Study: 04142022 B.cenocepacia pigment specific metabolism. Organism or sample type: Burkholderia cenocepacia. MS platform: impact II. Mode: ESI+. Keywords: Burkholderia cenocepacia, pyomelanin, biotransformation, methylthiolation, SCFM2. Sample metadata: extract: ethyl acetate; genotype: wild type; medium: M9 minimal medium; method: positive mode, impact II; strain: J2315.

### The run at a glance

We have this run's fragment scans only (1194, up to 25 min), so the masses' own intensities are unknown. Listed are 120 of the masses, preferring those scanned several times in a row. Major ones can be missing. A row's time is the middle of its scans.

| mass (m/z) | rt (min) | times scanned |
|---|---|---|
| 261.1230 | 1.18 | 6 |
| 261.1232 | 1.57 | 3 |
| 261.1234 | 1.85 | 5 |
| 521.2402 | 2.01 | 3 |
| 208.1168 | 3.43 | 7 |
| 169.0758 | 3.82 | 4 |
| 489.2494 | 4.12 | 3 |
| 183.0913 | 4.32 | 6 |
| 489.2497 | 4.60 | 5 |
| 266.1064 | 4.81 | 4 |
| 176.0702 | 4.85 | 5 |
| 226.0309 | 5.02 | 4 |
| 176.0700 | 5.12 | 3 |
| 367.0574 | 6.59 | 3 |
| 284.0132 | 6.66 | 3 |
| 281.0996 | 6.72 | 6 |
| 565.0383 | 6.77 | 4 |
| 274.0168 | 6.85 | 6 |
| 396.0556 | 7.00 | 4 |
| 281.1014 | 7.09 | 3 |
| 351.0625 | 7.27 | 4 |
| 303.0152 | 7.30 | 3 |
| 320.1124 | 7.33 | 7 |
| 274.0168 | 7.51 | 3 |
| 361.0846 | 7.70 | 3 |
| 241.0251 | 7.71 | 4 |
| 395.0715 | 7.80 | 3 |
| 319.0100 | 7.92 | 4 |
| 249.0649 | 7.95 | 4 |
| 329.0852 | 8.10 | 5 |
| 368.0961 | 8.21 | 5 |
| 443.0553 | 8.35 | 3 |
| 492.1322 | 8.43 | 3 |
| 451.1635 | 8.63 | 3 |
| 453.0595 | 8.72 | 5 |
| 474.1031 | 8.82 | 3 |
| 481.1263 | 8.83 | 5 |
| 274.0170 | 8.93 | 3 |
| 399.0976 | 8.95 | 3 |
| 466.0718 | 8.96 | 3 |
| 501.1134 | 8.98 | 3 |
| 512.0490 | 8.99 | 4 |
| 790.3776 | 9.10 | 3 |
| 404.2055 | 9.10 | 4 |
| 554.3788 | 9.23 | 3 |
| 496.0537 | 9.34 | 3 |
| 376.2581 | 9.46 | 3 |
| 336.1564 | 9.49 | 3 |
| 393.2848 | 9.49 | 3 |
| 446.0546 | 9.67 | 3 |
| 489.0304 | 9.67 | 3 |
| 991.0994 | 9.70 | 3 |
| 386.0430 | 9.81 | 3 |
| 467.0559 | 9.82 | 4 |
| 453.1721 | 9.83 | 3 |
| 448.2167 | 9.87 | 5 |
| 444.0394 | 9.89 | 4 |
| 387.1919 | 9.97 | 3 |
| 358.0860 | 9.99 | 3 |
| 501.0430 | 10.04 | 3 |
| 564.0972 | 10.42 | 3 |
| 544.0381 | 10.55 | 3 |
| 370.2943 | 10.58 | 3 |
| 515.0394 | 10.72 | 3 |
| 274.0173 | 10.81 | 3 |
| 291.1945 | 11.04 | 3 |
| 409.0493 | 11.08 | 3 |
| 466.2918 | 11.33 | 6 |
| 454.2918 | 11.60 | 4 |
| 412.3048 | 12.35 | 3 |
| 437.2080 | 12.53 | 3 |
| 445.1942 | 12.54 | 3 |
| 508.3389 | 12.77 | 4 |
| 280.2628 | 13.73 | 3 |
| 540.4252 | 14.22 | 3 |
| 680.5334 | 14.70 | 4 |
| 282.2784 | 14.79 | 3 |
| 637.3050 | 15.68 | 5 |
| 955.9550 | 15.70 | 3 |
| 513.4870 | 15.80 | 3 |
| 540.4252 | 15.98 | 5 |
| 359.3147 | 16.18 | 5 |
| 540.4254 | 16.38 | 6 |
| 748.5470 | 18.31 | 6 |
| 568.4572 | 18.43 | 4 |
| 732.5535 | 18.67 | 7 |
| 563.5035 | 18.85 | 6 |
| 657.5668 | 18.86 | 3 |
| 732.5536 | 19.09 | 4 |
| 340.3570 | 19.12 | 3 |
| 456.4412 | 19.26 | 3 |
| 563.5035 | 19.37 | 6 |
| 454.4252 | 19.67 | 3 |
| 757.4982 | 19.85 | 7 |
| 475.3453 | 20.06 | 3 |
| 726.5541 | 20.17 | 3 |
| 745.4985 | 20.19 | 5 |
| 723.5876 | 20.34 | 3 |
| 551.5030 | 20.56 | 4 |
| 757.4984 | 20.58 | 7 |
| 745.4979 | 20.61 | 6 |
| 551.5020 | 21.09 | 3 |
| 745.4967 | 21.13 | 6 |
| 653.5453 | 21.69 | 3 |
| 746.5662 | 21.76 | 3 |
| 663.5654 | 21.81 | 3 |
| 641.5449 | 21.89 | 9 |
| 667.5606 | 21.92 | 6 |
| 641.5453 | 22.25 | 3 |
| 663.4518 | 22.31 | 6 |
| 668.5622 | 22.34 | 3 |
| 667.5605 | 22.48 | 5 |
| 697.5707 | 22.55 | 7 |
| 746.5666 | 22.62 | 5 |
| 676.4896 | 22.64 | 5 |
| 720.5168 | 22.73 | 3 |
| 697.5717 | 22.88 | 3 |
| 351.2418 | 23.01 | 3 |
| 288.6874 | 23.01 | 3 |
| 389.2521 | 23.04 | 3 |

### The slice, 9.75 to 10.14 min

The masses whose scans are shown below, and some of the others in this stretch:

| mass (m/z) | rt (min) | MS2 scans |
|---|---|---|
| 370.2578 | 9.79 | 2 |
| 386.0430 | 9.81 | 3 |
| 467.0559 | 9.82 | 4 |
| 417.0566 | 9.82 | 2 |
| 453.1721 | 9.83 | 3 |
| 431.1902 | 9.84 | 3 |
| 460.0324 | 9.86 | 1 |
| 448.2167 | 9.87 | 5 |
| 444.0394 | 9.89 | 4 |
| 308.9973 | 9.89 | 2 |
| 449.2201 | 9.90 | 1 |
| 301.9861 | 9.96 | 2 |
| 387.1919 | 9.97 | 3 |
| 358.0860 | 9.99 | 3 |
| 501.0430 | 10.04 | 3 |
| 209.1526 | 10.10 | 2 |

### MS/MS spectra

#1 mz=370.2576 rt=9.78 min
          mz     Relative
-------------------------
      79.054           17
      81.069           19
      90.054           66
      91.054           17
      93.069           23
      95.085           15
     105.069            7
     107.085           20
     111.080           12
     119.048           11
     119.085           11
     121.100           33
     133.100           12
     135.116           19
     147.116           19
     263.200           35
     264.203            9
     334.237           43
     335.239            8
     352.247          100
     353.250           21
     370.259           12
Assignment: Assigned product ions: 352.247 C20H34NO4+, 334.237 C20H32NO3+, 90.054 C3H8NO2+. Ion formula C20H36NO5+; adduct and structure open.

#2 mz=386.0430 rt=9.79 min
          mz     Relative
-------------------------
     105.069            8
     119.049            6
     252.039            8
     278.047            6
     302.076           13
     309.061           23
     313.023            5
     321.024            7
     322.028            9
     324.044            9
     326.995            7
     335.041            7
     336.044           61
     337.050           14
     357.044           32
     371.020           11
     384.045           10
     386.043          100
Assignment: Likely iron adduct ion: FeC18H18O6+.

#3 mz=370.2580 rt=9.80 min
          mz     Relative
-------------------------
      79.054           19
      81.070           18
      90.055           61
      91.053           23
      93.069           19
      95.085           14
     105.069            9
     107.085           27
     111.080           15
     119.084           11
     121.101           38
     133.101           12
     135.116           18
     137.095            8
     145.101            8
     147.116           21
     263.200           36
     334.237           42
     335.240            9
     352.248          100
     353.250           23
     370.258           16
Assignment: Ion formula C20H36NO5+; adduct and structure open.

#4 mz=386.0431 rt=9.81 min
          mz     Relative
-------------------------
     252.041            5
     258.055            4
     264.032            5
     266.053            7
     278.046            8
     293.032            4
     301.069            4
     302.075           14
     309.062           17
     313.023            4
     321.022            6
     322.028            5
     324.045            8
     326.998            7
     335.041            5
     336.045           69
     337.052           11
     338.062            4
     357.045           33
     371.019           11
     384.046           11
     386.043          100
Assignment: Likely iron adduct ion: FeC18H18O6+.

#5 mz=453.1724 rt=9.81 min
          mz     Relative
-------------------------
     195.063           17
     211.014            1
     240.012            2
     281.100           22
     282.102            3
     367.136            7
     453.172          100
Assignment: [M+Na]+ of C20H30O10; best candidate, uncertain: CC1CC(=O)OC(C)CC(=O)OC(C)CC(=O)OC(C)CC(=O)OC(C)CC(=O)O1. Likely class: Carboxylic acids and derivatives.
Candidates for C20H30O10 [M+Na]+, with the chance of each: CC1CC(=O)OC(C)CC(=O)OC(C)CC(=O)OC(C)CC(=O)OC(C)CC(=O)O1, p=51%; CCC1OC(=O)C(CC)OC(=O)C(CC)OC(=O)C(CC)OC(=O)C(CC)OC1=O, p=4%; none of these, p=45%

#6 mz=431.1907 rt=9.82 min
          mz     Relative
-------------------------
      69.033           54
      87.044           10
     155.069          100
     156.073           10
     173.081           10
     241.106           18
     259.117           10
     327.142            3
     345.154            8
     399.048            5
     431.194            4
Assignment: Comes out with scan 5, and the two masses fit one molecule, C20H30O10, as [M+Na]+ there and [M+H]+ here. [M+H]+ of C20H30O10; best candidate, uncertain: CC1CC(=O)OC(C)CC(=O)OC(C)CC(=O)OC(C)CC(=O)OC(C)CC(=O)O1. Likely class: Carboxylic acids and derivatives.
Candidates for C20H30O10 [M+H]+, with the chance of each: CC1CC(=O)OC(C)CC(=O)OC(C)CC(=O)OC(C)CC(=O)OC(C)CC(=O)O1, p=56%; none of these, p=44%

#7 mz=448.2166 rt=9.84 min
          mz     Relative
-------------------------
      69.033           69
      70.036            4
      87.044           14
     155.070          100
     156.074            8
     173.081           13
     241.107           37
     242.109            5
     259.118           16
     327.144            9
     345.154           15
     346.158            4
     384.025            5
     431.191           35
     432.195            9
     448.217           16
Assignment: Appears at about the same time as scan 5, and the two masses fit one molecule, C20H30O10, as [M+Na]+ there and [M+NH4]+ here. Losses from the precursor: NH3 to 431.191. [M+NH4]+ of C20H30O10; best candidate, uncertain: CC1CC(=O)OC(C)CC(=O)OC(C)CC(=O)OC(C)CC(=O)OC(C)CC(=O)O1. Likely class: Carboxylic acids and derivatives.
Candidates for C20H30O10 [M+NH4]+, with the chance of each: CC1CC(=O)OC(C)CC(=O)OC(C)CC(=O)OC(C)CC(=O)OC(C)CC(=O)O1, p=52%; none of these, p=48%

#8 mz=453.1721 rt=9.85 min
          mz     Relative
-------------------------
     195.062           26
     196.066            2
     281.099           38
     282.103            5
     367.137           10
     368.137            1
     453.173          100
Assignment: [M+Na]+ of C20H30O10; best candidate, uncertain: CC1CC(=O)OC(C)CC(=O)OC(C)CC(=O)OC(C)CC(=O)OC(C)CC(=O)O1. Likely class: Carboxylic acids and derivatives.
Candidates for C20H30O10 [M+Na]+, with the chance of each: CC1CC(=O)OC(C)CC(=O)OC(C)CC(=O)OC(C)CC(=O)OC(C)CC(=O)O1, p=51%; CCC1OC(=O)C(CC)OC(=O)C(CC)OC(=O)C(CC)OC(=O)C(CC)OC1=O, p=4%; none of these, p=45%

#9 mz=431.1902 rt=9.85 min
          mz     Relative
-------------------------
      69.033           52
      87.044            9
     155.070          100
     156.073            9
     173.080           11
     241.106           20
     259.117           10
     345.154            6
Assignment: Comes out with scan 5, and together they fit one molecule, C20H30O10, as [M+Na]+ there and [M+H]+ here. [M+H]+ of C20H30O10; best candidate, uncertain: CC1CC(=O)OC(C)CC(=O)OC(C)CC(=O)OC(C)CC(=O)OC(C)CC(=O)O1. Likely class: Carboxylic acids and derivatives.
Candidates for C20H30O10 [M+H]+, with the chance of each: CC1CC(=O)OC(C)CC(=O)OC(C)CC(=O)OC(C)CC(=O)OC(C)CC(=O)O1, p=56%; none of these, p=44%

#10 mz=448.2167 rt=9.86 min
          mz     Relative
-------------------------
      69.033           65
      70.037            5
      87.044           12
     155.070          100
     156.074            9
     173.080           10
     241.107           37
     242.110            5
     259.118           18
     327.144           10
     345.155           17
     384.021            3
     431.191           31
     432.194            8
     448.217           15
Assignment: Comes out with scan 5, and the two masses fit one molecule, C20H30O10, as [M+Na]+ there and [M+NH4]+ here. Losses from the precursor: NH3 to 431.191. Fragments: 431.191 C20H31O10+, 345.155 C16H25O8+, 259.118 C12H19O6+, 241.107 C12H17O5+, 155.070 C8H11O3+, 69.033 C4H5O+. [M+NH4]+ of C20H30O10; best candidate, uncertain: CC1CC(=O)OC(C)CC(=O)OC(C)CC(=O)OC(C)CC(=O)OC(C)CC(=O)O1. Likely class: Carboxylic acids and derivatives.
Candidates for C20H30O10 [M+NH4]+, with the chance of each: CC1CC(=O)OC(C)CC(=O)OC(C)CC(=O)OC(C)CC(=O)OC(C)CC(=O)O1, p=52%; none of these, p=48%

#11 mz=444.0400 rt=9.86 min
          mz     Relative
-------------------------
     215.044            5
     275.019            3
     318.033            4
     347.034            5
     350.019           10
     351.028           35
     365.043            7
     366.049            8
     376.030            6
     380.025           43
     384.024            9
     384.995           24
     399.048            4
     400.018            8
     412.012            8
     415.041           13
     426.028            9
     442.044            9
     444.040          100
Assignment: Losses from the precursor: H2O to 426.028, CH2O2 + H2O to 380.025. Tentative formulas, best first: C20H9F3N3O6+ 0.20.

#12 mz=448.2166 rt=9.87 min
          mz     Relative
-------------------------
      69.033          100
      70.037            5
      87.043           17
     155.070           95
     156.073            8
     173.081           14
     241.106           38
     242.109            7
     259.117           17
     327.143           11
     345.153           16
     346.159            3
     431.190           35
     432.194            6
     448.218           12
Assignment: Appears at about the same time as scan 5, and the two masses fit one molecule, C20H30O10, as [M+Na]+ there and [M+NH4]+ here. Losses from the precursor: NH3 to 431.190. Assigned ions: 241.106 C12H17O5+, 155.070 C8H11O3+, 69.033 C4H5O+. [M+NH4]+ of C20H30O10; best candidate, uncertain: CC1CC(=O)OC(C)CC(=O)OC(C)CC(=O)OC(C)CC(=O)OC(C)CC(=O)O1. Likely class: Carboxylic acids and derivatives.
Candidates for C20H30O10 [M+NH4]+, with the chance of each: CC1CC(=O)OC(C)CC(=O)OC(C)CC(=O)OC(C)CC(=O)OC(C)CC(=O)O1, p=52%; none of these, p=48%

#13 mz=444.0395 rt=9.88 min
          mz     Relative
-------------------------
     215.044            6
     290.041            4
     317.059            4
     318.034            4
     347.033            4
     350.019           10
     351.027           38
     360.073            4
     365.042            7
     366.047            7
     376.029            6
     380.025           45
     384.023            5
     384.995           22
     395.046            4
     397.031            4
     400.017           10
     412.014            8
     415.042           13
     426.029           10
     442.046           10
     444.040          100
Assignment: Losses from the precursor: H2O to 426.029, CH4O to 412.014.

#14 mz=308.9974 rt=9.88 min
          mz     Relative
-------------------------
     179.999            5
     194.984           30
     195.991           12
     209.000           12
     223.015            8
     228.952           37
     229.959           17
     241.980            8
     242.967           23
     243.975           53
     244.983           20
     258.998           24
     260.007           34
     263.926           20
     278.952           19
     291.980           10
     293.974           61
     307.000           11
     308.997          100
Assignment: Reads as inorganic or metal-containing ion.

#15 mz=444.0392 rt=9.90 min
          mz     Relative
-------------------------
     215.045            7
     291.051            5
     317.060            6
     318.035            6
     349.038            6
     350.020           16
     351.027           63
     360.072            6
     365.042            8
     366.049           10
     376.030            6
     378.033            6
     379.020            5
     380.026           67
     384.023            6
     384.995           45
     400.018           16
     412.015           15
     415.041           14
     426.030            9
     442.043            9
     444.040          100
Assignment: Losses from the precursor: H2O to 426.030.

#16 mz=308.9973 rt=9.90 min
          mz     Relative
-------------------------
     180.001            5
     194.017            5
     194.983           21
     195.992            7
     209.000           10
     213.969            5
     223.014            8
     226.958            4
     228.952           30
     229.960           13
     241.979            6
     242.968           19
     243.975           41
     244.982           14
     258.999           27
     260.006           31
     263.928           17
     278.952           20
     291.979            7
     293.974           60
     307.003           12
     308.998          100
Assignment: Reads as inorganic or metal-containing ion.

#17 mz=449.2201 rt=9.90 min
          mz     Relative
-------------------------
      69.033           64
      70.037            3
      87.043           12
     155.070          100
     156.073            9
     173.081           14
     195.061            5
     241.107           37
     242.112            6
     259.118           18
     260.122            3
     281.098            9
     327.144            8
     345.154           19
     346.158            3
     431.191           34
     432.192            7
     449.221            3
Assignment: C20H34NO10+; most likely C20H30O10 as [M+NH4]+. No structure assigned. Likely class: Carboxylic acids and derivatives. What was isolated is the M+1 isotope of that ion.

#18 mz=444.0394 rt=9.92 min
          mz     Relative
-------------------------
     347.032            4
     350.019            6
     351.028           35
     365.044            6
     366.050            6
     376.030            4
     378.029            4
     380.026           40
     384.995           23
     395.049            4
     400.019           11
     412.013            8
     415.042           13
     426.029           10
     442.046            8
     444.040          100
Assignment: Assigned product ions: 426.029 C16H8F3KN7O2+, 384.995 C15H5F3KN4O3+, 380.026 C15H6F3KN7+, 351.028 C15H9FKN4O3+. C16H10F3KN7O3+ fits the precursor's mass; [M+K]+ of C16H10F3N7O3. Structure not assigned.

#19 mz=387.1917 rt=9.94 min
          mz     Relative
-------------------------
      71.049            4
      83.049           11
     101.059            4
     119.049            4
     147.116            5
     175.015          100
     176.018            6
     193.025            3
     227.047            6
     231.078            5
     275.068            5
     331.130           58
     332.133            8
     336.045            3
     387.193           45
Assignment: Losses from the precursor: C4H8 to 331.130. Ion formula probably C21H27N2O5+. A better scan would help confirm this.

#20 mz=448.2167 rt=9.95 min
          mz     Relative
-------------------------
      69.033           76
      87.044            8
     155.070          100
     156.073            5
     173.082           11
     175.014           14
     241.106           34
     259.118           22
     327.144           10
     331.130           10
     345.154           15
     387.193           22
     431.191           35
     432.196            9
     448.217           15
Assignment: Appears at about the same time as scan 5, and the two masses fit one molecule, C20H30O10, as [M+Na]+ there and [M+NH4]+ here. Losses from the precursor: NH3 to 431.191. [M+NH4]+ of C20H30O10; best candidate, uncertain: CC1CC(=O)OC(C)CC(=O)OC(C)CC(=O)OC(C)CC(=O)OC(C)CC(=O)O1. Likely class: Carboxylic acids and derivatives.
Candidates for C20H30O10 [M+NH4]+, with the chance of each: CC1CC(=O)OC(C)CC(=O)OC(C)CC(=O)OC(C)CC(=O)OC(C)CC(=O)O1, p=51%; none of these, p=49%

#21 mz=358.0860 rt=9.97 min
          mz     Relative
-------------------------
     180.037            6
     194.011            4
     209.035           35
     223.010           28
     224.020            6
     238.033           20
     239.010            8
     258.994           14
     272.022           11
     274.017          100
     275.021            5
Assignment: Tentative formulas, best first: C13H16N3O9+ 0.10.

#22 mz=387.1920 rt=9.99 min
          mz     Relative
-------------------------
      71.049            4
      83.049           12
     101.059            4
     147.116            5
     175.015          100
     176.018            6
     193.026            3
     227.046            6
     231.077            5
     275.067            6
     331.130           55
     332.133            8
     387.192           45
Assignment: Losses from the precursor: C4H8 to 331.130. Ion formula probably C21H27N2O5+. A better scan would help confirm this.

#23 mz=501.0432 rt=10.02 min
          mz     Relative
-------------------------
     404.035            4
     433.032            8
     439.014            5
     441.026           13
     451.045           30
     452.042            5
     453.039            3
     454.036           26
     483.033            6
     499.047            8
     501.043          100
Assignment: Losses from the precursor: H2O to 483.033, CH4S to 453.039. Tentative formulas, best first: C16H16F3N2O11S+ 0.08.

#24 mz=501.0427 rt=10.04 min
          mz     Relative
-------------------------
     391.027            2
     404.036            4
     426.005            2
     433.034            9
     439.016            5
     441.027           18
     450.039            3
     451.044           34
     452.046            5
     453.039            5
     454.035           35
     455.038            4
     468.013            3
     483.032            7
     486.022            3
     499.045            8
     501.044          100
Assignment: Losses from the precursor: H2O to 483.032, CH4S to 453.039.

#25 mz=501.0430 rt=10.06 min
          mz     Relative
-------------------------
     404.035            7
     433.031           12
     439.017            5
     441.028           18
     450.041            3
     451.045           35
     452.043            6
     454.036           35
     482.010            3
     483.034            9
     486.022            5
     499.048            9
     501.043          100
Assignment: Losses from the precursor: H2O to 483.034.

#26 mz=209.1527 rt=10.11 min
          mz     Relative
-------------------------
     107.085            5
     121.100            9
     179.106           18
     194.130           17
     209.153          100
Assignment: C13H21O2+; most likely C13H20O2 as [M+H]+. No structure assigned. Likely class: Pyrans.

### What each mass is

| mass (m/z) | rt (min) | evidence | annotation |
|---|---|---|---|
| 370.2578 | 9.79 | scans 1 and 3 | C20H36NO5+ |
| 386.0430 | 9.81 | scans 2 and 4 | probably an iron adduct ion |
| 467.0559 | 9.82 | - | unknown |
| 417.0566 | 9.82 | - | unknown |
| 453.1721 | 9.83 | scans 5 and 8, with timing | probably [M+Na]+ of the molecule that gives 431.1902 (C20H30O10), usually a lab contaminant |
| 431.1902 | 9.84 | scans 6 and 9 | tentatively CC1CC(=O)OC(C)CC(=O)OC(C)CC(=O)OC(C)CC(=O)OC(C)CC(=O)O1, C20H30O10 [M+H]+, usually a lab contaminant |
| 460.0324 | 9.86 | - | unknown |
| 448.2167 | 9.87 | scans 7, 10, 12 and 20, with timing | probably [M+NH4]+ of the molecule that gives 431.1902 (C20H30O10), usually a lab contaminant |
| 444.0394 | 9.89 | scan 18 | probably C16H10F3N7O3 [M+K]+ |
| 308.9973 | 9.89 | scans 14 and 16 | probably an inorganic or metal-containing ion |
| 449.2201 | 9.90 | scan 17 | perhaps an isotope peak of C20H34NO10+ |
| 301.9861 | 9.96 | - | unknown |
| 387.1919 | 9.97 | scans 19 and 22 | tentatively C21H27N2O5+ |
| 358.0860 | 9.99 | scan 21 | unknown |
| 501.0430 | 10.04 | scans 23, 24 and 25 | unknown |
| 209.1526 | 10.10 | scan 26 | probably C13H20O2 [M+H]+ |

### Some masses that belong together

- At 9.84 min, 3 masses probably come from one molecule, tentatively CC1CC(=O)OC(C)CC(=O)OC(C)CC(=O)OC(C)CC(=O)OC(C)CC(=O)O1 (C20H30O10), usually a lab contaminant: 431.1902 [M+H]+, 453.1721 [M+Na]+ and 448.2167 [M+NH4]+.